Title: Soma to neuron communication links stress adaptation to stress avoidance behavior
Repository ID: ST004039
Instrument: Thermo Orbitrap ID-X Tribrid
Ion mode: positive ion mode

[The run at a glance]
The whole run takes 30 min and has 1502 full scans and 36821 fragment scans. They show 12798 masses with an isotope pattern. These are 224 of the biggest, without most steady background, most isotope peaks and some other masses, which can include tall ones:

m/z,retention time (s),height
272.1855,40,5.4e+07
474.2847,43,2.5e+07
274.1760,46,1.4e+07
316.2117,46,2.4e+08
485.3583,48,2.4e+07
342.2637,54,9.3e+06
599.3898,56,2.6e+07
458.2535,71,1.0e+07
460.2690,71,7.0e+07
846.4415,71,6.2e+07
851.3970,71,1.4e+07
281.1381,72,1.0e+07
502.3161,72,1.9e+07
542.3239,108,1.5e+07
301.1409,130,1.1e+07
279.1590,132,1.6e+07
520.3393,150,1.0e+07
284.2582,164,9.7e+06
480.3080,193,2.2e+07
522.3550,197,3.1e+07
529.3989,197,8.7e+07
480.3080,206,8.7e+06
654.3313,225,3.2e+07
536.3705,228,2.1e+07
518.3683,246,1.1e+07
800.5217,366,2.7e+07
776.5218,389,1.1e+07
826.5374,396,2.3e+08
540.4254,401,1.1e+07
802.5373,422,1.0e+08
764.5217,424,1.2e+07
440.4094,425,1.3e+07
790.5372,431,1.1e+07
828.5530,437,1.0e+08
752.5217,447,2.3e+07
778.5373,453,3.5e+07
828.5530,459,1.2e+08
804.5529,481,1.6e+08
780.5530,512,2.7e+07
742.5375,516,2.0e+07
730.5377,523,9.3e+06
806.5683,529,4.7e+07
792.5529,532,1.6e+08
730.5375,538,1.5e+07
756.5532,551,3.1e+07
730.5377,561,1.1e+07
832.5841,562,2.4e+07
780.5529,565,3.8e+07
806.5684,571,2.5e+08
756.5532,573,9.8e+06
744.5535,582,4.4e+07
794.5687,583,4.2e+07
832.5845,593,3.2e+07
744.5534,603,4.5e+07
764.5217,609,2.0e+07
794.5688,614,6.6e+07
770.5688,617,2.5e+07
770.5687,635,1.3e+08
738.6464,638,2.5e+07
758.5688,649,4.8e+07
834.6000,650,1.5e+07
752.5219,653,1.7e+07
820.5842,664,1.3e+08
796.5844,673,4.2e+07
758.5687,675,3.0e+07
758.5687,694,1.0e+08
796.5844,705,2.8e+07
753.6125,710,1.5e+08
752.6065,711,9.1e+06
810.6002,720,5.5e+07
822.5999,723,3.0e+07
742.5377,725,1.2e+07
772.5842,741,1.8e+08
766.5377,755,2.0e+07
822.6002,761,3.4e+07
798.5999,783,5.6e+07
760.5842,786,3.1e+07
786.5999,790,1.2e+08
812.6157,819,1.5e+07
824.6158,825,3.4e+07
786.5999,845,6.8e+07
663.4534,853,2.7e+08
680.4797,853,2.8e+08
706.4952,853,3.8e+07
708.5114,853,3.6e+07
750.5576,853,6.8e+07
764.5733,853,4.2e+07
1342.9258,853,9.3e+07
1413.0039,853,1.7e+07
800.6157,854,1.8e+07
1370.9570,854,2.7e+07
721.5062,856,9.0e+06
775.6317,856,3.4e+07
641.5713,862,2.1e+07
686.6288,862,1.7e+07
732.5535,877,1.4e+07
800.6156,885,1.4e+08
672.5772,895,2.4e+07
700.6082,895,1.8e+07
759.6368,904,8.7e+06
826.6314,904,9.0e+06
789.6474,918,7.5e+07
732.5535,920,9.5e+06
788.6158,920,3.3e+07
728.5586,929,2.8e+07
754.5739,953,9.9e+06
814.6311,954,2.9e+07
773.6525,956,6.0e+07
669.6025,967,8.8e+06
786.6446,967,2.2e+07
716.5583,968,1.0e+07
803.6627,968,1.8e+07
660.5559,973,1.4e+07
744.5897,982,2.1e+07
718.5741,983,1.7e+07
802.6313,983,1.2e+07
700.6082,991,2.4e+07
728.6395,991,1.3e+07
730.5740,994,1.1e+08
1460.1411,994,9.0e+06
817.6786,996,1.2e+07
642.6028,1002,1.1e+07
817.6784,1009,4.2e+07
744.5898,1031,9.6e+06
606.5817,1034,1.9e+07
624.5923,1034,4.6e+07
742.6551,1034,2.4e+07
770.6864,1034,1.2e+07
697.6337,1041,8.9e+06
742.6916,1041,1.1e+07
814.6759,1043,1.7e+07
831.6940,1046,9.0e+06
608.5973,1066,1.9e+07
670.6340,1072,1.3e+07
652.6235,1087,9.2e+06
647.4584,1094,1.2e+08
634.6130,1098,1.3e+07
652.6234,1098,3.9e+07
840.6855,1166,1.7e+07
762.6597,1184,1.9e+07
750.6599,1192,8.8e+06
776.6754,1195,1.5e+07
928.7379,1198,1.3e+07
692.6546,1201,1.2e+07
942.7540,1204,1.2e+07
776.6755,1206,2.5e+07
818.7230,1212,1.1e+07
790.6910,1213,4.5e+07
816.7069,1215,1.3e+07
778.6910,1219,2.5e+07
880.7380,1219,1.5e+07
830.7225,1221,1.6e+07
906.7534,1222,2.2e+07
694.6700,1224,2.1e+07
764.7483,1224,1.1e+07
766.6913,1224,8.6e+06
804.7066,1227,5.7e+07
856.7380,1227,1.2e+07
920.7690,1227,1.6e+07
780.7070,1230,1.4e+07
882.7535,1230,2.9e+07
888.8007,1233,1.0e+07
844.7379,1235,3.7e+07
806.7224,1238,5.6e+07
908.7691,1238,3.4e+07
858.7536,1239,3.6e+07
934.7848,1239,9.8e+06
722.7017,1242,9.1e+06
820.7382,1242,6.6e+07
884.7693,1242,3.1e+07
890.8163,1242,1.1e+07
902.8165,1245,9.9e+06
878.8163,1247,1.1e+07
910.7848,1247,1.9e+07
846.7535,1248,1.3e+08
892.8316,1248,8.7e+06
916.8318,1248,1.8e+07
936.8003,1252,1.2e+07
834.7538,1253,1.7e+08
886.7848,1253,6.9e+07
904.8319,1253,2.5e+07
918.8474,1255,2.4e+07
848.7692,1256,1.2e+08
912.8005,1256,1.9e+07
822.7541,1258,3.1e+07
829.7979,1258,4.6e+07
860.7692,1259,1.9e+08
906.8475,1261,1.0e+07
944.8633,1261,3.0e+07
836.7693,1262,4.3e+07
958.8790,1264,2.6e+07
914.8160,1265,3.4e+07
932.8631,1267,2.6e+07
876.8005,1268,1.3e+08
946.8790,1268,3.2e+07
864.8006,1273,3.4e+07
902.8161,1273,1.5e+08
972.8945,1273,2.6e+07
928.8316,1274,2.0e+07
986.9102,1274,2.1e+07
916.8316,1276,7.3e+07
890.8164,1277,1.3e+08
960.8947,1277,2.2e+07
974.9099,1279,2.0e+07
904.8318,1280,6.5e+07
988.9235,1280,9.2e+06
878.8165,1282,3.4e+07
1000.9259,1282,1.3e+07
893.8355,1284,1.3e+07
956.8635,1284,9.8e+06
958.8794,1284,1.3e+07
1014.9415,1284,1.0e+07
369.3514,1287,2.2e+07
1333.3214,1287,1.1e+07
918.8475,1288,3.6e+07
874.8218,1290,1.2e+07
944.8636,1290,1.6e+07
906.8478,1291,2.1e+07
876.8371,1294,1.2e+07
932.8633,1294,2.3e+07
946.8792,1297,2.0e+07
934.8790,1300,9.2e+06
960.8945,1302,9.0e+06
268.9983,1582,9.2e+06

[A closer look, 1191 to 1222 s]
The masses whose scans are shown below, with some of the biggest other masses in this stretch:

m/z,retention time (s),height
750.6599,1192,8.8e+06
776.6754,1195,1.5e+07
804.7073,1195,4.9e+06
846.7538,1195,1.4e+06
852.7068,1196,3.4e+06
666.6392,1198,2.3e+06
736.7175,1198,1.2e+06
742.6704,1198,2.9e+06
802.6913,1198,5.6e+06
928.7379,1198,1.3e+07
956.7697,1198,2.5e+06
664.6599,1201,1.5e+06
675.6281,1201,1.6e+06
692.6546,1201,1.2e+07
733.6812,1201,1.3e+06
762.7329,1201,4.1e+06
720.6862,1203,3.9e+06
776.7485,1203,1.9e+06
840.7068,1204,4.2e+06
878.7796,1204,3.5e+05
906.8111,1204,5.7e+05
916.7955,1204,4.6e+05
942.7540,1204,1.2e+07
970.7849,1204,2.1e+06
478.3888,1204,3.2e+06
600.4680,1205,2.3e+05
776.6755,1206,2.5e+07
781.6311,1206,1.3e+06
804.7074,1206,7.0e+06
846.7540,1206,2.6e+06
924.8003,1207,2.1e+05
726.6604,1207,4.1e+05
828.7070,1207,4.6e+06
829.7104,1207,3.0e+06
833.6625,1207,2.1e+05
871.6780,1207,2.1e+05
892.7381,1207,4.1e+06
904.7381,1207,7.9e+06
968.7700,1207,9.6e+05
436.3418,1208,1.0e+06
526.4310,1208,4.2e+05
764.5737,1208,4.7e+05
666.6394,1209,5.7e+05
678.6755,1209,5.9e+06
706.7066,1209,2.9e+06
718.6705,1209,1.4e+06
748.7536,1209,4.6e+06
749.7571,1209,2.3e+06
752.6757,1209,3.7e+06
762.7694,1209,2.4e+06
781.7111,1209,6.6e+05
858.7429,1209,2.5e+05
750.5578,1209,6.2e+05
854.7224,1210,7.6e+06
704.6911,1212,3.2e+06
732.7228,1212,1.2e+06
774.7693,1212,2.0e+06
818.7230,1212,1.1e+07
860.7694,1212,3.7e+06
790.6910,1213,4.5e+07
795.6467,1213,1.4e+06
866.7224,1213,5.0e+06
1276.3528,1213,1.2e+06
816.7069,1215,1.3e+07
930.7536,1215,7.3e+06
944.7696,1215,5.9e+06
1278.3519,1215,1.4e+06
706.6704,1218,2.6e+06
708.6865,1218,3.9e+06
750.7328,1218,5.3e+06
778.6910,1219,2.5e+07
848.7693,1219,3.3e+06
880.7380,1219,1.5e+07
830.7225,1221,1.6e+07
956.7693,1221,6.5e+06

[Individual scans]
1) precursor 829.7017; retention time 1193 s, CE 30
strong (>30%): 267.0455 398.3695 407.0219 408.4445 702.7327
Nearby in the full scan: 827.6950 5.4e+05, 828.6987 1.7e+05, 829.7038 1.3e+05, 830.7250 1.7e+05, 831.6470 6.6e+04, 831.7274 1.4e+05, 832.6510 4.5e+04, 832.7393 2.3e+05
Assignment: Tentative composition C51H93N2O6+. This ion alone may not settle the call.

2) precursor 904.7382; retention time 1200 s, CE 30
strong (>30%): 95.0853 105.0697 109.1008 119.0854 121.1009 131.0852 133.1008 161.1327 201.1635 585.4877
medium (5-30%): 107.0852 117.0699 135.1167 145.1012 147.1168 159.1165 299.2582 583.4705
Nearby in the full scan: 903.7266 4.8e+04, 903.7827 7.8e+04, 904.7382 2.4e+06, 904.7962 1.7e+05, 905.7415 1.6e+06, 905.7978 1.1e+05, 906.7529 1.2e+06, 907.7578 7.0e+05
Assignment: Lipid: TG 55:9 (C58H94O6, [M+NH4]+).
Fragment ions:
  m/z 95.0853 C7H11+
  m/z 105.0697 C8H9+
  m/z 107.0852 C8H11+
  m/z 109.1008 C8H13+
  m/z 117.0699 C9H9+
  m/z 119.0854 C9H11+
  m/z 121.1009 C9H13+
  m/z 131.0852 C10H11+
  m/z 133.1008 C10H13+
  m/z 135.1167 C10H15+
  m/z 145.1012 C11H13+
  m/z 147.1168 C11H15+
  m/z 159.1165 C12H15+
  m/z 161.1327 C12H17+
  m/z 201.1635 C15H21+
  m/z 299.2582 C18H35O3+
  m/z 583.4705 C38H63O4+
  m/z 585.4877 C38H65O4+

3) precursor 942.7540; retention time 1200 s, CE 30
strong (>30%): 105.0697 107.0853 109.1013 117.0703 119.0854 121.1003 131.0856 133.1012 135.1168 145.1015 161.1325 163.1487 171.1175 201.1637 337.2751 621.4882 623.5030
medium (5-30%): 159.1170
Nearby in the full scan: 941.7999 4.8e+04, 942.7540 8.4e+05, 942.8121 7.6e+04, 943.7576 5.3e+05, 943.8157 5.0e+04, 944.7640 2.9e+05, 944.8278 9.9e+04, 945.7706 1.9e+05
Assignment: Composition C61H100NO6+; not identified further. (p = 1.00). Class: Glycerolipids.
Fragment ions:
  m/z 105.0697 C8H9+
  m/z 107.0853 C8H11+
  m/z 109.1013 C8H13+
  m/z 117.0703 C9H9+
  m/z 119.0854 C9H11+
  m/z 121.1003 C9H13+
  m/z 131.0856 C10H11+
  m/z 133.1012 C10H13+
  m/z 135.1168 C10H15+
  m/z 145.1015 C11H13+
  m/z 159.1170 C12H15+
  m/z 161.1325 C12H17+
  m/z 163.1487 C12H19+
  m/z 201.1637 C15H21+
  m/z 337.2751 C24H35N+•
  m/z 621.4882 C41H65O4+
  m/z 623.5030 C41H67O4+

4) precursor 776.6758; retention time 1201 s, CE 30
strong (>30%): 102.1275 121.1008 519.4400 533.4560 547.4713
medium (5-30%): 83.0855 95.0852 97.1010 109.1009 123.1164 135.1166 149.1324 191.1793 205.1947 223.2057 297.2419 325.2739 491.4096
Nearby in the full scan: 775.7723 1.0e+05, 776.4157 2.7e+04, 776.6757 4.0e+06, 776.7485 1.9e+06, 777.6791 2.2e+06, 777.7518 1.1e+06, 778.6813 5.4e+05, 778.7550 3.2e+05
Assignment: Composition C48H90NO6+; not identified further. (p = 1.00). Class: Glycerolipids.
Fragment ions:
  m/z 83.0855 C6H11+
  m/z 95.0852 C7H11+
  m/z 97.1010 C7H13+
  m/z 109.1009 C8H13+
  m/z 121.1008 C9H13+
  m/z 123.1164 C9H15+
  m/z 135.1166 C10H15+
  m/z 149.1324 C11H17+
  m/z 191.1793 C14H23+
  m/z 205.1947 C15H25+
  m/z 223.2057 C15H27O+
  m/z 297.2419 C18H33O3+
  m/z 325.2739 C20H37O3+
  m/z 491.4096 C31H55O4+
  m/z 519.4400 C33H59O4+
  m/z 533.4560 C34H61O4+
  m/z 547.4713 C35H63O4+

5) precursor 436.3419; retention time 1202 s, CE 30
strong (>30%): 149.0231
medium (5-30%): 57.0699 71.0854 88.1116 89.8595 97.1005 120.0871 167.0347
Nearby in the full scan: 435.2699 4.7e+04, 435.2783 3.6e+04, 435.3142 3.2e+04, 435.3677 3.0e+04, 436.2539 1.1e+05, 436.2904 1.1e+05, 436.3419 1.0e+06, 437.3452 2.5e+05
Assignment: Ion C26H46NO4+, likely [M+NH4]+ of C26H42O4; structure open. (p = 0.90). Class: Benzene and substituted derivatives.
Possible structures for C26H42O4 [M+NH4]+ (probability):
  11% Dinonyl phthalate, CCCCCCCCCOC(=O)c1ccccc1C(=O)OCCCCCCCCC
  5% Octyl decyl phthalate, CCCCCCCCCCOC(=O)c1ccccc1C(=O)OCCCCCCCC
  4% 1-O-heptyl 2-O-undecyl benzene-1,2-dicarboxylate, CCCCCCCCCCCOC(=O)c1ccccc1C(=O)OCCCCCCC
  3% bis(2-ethylheptyl) benzene-1,2-dicarboxylate, CCCCCC(CC)COC(=O)c1ccccc1C(=O)OCC(CC)CCCCC
  77% something else
Fragment ions:
  m/z 57.0699 C4H9+
  m/z 71.0854 C5H11+
  m/z 97.1005 C7H13+
  m/z 149.0231 C8H5O3+

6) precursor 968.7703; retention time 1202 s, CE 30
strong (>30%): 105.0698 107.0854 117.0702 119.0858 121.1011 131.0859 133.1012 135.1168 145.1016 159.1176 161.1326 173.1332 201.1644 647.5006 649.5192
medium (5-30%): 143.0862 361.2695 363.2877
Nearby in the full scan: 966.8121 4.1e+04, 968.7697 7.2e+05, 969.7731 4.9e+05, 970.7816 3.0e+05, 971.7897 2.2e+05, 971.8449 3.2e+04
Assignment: Composition C63H102NO6+; not identified further. (p = 1.00). Class: Glycerolipids.
Fragment ions:
  m/z 105.0698 C8H9+
  m/z 107.0854 C8H11+
  m/z 117.0702 C9H9+
  m/z 119.0858 C9H11+
  m/z 121.1011 C9H13+
  m/z 131.0859 C10H11+
  m/z 133.1012 C10H13+
  m/z 135.1168 C10H15+
  m/z 143.0862 C11H11+
  m/z 145.1016 C11H13+
  m/z 161.1326 C12H17+
  m/z 363.2877 C23H39O3+
  m/z 647.5006 C43H67O4+
  m/z 649.5192 C43H69O4+

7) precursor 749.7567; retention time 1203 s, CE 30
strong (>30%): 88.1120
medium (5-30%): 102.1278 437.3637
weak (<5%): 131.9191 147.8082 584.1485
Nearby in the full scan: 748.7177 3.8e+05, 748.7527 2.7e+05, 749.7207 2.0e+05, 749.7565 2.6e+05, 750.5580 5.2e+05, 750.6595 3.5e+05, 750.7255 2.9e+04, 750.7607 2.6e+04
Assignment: Tentative composition C49H98NO3+. What was isolated is the M+1 isotope of that ion. (p = 0.71)

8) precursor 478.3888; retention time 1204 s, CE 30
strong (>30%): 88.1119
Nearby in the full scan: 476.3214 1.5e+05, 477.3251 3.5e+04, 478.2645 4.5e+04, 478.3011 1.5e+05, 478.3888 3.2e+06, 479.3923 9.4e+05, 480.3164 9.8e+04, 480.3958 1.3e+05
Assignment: Composition C29H52NO4+; not identified further. (p = 0.92). Class: Steroids and steroid derivatives.
Fragment ions:
  m/z 88.1119 C5H14N+

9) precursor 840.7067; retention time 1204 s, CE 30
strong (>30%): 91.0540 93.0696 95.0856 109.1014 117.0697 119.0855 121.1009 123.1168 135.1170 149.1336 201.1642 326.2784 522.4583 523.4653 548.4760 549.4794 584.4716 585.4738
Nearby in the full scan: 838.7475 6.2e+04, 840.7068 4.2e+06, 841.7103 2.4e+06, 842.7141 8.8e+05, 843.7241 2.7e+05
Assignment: Composition C53H94NO6+; not identified further. (p = 0.94). Class: Glycerolipids.
Fragment ions:
  m/z 91.0540 C7H7+
  m/z 93.0696 C7H9+
  m/z 95.0856 C7H11+
  m/z 109.1014 C8H13+
  m/z 117.0697 C9H9+
  m/z 119.0855 C9H11+
  m/z 121.1009 C9H13+
  m/z 123.1168 C9H15+
  m/z 135.1170 C10H15+
  m/z 201.1642 C15H21+
  m/z 585.4738 C37H63NO4+•

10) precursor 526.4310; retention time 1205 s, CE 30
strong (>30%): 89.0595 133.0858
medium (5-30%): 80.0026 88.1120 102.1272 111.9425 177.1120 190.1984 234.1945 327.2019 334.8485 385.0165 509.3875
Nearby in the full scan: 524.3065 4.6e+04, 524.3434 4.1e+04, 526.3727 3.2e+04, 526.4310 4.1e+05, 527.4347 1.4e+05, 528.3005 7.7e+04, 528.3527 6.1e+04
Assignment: Composition C27H60NO8+; not identified further. (p = 0.99) Class: Organooxygen compounds.

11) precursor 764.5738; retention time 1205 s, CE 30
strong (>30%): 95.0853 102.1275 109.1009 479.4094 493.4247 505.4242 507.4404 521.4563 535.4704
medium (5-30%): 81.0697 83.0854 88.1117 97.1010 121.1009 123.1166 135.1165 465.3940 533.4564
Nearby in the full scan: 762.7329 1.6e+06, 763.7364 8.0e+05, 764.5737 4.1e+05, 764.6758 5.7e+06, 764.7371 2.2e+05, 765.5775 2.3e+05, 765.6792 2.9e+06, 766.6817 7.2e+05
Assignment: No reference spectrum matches. Formula: undetermined. By mass alone: 135.1165 C10H15+, 123.1166 C9H15+, 121.1009 C9H13+, 109.1009 C8H13+, 102.1275 C6H16N+, 97.1010 C7H13+, 95.0853 C7H11+, 88.1117 C5H14N+, 83.0854 C6H11+, 81.0697 C6H9+. The spectrum may be mixed.

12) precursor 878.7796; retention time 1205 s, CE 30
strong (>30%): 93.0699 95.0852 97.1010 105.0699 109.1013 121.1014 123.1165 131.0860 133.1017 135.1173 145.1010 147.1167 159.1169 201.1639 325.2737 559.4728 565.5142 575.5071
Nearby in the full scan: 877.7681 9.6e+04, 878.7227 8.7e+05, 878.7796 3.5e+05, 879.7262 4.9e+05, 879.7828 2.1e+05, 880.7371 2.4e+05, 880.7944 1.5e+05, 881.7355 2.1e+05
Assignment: Tentative composition C54H104NO7+. This scan alone may not settle the call. (p = 0.79) The spectrum may be mixed.
Fragment ions:
  m/z 93.0699 C7H9+
  m/z 95.0852 C7H11+
  m/z 97.1010 C7H13+
  m/z 105.0699 C8H9+
  m/z 109.1013 C8H13+
  m/z 121.1014 C9H13+
  m/z 123.1165 C9H15+
  m/z 131.0860 C10H11+
  m/z 133.1017 C10H13+
  m/z 135.1173 C10H15+
  m/z 145.1010 C11H13+
  m/z 147.1167 C11H15+
  m/z 159.1169 C12H15+
  m/z 201.1639 C15H21+
  m/z 325.2737 C20H37O3+

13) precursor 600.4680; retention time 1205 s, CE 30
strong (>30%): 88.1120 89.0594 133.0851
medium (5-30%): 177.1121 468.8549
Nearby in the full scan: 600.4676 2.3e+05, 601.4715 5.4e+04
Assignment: Tentative composition C30H66NO10+. (p = 0.70). Class: Organooxygen compounds.
Fragment ions:
  m/z 89.0594 C4H9O2+
  m/z 133.0851 C6H13O3+
  m/z 177.1121 C8H17O4+

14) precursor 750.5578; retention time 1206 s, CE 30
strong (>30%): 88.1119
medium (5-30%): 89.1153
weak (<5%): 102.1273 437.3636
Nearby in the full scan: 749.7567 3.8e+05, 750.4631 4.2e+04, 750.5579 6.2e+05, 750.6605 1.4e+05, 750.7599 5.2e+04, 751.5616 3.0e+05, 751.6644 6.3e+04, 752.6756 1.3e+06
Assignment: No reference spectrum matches. Tentative formulas, best first: C47H77NO4P+, score 0.28. By mass alone: 88.1119 C5H14N+.

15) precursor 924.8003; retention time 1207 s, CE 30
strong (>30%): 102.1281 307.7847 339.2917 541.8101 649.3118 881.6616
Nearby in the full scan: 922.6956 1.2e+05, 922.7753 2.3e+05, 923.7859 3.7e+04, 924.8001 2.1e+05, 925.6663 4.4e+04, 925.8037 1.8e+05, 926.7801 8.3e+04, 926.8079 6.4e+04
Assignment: Tentative composition C59H106NO6+. Some main peaks are unassigned, so the spectrum may be mixed.

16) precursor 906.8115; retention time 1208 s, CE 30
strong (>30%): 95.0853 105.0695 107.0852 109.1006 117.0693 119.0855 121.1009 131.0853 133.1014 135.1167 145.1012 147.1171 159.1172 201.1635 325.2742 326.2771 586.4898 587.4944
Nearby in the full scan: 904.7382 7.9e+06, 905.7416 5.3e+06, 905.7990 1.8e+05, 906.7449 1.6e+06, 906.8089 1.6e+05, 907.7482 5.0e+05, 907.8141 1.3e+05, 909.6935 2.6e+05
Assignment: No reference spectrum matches. Formula: undetermined. By mass alone: 145.1012 C11H13+, 135.1167 C10H15+, 131.0853 C10H11+, 121.1009 C9H13+, 119.0855 C9H11+, 117.0693 C9H9+, 109.1006 C8H13+, 107.0852 C8H11+, 105.0695 C8H9+, 95.0853 C7H11+. The spectrum may be mixed.

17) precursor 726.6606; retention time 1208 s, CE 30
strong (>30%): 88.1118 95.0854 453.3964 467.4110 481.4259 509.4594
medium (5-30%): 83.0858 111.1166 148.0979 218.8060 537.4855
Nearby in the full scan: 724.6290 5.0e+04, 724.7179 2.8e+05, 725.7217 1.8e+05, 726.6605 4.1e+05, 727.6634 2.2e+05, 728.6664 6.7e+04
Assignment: Composition C44H88NO6+; not identified further.

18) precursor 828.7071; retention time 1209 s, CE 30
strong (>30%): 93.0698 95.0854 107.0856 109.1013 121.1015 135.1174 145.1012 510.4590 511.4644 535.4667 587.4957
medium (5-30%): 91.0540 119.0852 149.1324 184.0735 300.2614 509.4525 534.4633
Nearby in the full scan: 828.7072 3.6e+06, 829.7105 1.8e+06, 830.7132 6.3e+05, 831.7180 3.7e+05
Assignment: Tentative composition C52H94NO6+.
Fragment ions:
  m/z 91.0540 C7H7+
  m/z 93.0698 C7H9+
  m/z 95.0854 C7H11+
  m/z 107.0856 C8H11+
  m/z 109.1013 C8H13+
  m/z 119.0852 C9H11+
  m/z 121.1015 C9H13+
  m/z 135.1174 C10H15+
  m/z 145.1012 C11H13+
  m/z 149.1324 C11H17+
  m/z 534.4633 C34H62O4+•

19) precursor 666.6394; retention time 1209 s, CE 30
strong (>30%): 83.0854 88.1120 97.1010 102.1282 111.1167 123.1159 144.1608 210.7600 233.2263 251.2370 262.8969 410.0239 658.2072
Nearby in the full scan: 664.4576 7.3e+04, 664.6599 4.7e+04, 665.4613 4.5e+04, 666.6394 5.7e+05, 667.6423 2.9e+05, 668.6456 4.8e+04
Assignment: Tentative composition C42H84NO4+. (p = 0.55).
Fragment ions:
  m/z 83.0854 C6H11+
  m/z 88.1120 C5H14N+
  m/z 97.1010 C7H13+
  m/z 102.1282 C6H16N+
  m/z 111.1167 C8H15+
  m/z 123.1159 C9H15+
  m/z 233.2263 C17H29+
  m/z 251.2370 C17H31O+

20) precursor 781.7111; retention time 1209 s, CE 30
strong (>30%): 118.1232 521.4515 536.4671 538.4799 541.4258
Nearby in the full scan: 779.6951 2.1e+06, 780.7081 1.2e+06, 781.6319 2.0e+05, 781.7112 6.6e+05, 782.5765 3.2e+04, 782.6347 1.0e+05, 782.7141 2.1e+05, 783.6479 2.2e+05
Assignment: Tentative composition C48H94NO6+. What was isolated is the M+1 isotope of that ion.

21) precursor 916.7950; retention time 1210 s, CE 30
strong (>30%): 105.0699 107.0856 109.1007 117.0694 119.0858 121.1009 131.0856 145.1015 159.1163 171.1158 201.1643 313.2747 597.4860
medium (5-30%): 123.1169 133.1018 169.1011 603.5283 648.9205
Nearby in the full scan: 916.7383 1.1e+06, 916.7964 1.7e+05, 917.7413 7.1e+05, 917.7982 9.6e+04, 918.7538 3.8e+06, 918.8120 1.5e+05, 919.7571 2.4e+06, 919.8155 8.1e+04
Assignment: Tentative composition C57H106NO7+. (p = 0.55) The spectrum may be mixed.
Fragment ions:
  m/z 105.0699 C8H9+
  m/z 107.0856 C8H11+
  m/z 109.1007 C8H13+
  m/z 117.0694 C9H9+
  m/z 119.0858 C9H11+
  m/z 121.1009 C9H13+
  m/z 123.1169 C9H15+
  m/z 131.0856 C10H11+
  m/z 133.1018 C10H13+
  m/z 145.1015 C11H13+
  m/z 159.1163 C12H15+
  m/z 169.1011 C13H13+
  m/z 171.1158 C13H15+
  m/z 201.1643 C15H21+

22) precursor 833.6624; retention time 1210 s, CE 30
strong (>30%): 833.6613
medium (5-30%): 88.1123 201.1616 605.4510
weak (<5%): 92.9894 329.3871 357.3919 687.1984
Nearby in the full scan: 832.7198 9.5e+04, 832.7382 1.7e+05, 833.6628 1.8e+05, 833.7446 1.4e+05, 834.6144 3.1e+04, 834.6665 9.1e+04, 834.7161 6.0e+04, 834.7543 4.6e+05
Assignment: Composition C52H90NaO6+; not identified further. This ion alone may not settle the call.

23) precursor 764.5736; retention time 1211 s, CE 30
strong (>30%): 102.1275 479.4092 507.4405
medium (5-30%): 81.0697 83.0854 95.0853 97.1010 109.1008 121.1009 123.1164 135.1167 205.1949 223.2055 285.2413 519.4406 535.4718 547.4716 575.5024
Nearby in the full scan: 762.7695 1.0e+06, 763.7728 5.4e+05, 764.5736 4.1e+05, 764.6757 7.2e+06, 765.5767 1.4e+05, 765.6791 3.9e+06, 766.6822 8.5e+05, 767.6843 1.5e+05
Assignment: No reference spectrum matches. Formula: undetermined. By mass alone: 135.1167 C10H15+, 123.1164 C9H15+, 121.1009 C9H13+, 109.1008 C8H13+, 102.1275 C6H16N+, 97.1010 C7H13+, 95.0853 C7H11+, 83.0854 C6H11+, 81.0697 C6H9+. The spectrum may be mixed.

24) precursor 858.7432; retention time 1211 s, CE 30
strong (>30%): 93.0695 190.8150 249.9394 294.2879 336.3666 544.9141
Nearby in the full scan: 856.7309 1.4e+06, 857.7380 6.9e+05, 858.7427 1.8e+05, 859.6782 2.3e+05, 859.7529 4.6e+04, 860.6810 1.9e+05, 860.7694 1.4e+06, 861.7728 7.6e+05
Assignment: Tentative composition C54H98NO6+. What was isolated is the M+2 isotope of that ion.

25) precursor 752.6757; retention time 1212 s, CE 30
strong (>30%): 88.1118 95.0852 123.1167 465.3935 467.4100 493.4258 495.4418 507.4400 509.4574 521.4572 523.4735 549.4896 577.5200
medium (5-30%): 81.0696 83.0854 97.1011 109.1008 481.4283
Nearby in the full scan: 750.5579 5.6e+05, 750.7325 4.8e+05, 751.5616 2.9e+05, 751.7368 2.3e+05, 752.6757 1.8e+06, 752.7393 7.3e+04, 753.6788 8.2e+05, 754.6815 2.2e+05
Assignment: Composition C46H90NO6+; not identified further.

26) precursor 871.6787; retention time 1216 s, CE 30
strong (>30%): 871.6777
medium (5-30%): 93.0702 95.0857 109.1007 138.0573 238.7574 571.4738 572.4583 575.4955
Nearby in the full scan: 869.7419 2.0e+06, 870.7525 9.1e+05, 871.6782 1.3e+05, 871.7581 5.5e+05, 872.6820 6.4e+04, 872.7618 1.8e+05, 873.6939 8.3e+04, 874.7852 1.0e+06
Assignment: Tentative composition C55H92NaO6+. This ion alone may not settle the call. The spectrum may be mixed.

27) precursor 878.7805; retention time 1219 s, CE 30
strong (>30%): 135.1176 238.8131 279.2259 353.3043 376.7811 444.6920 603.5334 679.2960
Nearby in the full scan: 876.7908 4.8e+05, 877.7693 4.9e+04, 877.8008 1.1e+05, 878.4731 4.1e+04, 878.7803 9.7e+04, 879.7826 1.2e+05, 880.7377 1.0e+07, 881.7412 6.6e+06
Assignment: Composition C54H104NO7+; not identified further. This scan alone may not settle the call. Some main peaks are unassigned, so the spectrum may be mixed.

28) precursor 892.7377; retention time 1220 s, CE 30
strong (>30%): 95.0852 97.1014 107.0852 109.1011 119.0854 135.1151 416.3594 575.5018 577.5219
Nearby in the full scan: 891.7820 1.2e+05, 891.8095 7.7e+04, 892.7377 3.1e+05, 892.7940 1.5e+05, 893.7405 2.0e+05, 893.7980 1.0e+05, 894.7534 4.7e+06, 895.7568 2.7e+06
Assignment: Tentative composition C57H98NO6+. (p = 0.71).
Fragment ions:
  m/z 95.0852 C7H11+
  m/z 97.1014 C7H13+
  m/z 107.0852 C8H11+
  m/z 109.1011 C8H13+
  m/z 119.0854 C9H11+
  m/z 575.5018 C37H67O4+
  m/z 577.5219 C40H67NO+•

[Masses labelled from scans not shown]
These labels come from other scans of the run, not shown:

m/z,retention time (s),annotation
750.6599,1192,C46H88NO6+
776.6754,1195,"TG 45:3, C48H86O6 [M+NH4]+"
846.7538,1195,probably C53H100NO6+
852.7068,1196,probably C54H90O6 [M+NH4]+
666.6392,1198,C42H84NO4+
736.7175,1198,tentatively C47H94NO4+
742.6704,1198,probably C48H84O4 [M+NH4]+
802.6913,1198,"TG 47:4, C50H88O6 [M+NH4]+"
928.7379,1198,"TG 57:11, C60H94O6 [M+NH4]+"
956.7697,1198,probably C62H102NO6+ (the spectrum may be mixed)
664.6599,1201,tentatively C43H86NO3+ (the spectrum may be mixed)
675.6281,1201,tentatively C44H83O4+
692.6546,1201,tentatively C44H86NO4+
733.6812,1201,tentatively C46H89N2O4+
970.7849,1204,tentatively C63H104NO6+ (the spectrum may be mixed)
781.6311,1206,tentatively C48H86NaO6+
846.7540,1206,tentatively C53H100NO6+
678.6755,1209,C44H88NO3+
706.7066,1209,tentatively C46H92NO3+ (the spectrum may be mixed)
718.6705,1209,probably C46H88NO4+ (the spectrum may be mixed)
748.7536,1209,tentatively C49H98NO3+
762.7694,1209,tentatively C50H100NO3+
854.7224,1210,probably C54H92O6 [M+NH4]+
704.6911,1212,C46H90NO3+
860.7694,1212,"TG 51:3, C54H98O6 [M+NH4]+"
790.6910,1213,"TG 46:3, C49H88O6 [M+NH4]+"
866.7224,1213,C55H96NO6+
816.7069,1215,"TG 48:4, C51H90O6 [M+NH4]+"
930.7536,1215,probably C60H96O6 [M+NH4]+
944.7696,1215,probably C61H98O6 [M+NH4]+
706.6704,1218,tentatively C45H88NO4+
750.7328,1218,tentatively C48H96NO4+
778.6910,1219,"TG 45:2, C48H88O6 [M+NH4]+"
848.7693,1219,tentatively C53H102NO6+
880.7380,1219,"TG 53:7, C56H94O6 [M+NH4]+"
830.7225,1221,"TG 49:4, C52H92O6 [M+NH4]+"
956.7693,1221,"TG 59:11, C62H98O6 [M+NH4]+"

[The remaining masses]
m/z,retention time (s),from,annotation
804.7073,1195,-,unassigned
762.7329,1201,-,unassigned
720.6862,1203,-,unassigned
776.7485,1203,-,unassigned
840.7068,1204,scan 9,C53H94NO6+
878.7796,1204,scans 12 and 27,tentatively C54H104NO7+ (the spectrum may be mixed)
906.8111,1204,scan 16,unassigned
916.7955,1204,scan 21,tentatively C57H106NO7+ (the spectrum may be mixed)
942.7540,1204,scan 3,C61H100NO6+
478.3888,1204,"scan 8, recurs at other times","C29H52NO4+ (perhaps background, or a peak's tail)"
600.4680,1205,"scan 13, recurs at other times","tentatively C30H66NO10+ (perhaps background, or a peak's tail)"
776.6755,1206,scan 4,C48H90NO6+
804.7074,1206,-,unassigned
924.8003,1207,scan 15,tentatively C59H106NO6+ (the spectrum may be mixed)
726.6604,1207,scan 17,probably C44H88NO6+
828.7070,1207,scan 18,tentatively C52H94NO6+
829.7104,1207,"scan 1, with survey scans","probably an isotope peak of 828.7070, and not the ion that its scan alone suggests"
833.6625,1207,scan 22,probably C52H90NaO6+
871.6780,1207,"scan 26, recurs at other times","tentatively C55H92NaO6+ (the spectrum may be mixed) (perhaps background, or a peak's tail)"
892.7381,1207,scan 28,tentatively C57H98NO6+
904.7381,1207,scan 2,"TG 55:9, C58H94O6 [M+NH4]+"
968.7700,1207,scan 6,C63H102NO6+
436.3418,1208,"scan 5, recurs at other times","probably C26H42O4 [M+NH4]+ (perhaps background, or a peak's tail)"
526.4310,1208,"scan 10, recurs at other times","C27H60NO8+ (perhaps background, or a peak's tail)"
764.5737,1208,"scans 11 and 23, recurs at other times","unassigned (perhaps background, or a peak's tail)"
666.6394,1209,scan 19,tentatively C42H84NO4+
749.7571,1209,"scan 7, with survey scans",probably an isotope peak of 748.7536
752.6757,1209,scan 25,probably C46H90NO6+
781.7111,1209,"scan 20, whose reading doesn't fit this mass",unassigned
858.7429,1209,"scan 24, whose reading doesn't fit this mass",unassigned
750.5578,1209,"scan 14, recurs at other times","unassigned (perhaps background, or a peak's tail)"
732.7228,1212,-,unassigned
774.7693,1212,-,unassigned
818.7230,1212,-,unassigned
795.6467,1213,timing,probably [M+Na]+ of the molecule that gives 790.6910 (TG 46:3)
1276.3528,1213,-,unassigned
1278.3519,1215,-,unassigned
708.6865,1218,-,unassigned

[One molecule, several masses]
- At 1213 s, 2 masses probably come from one molecule, TG 46:3 (C49H88O6): 790.6910 [M+NH4]+ and 795.6467 [M+Na]+.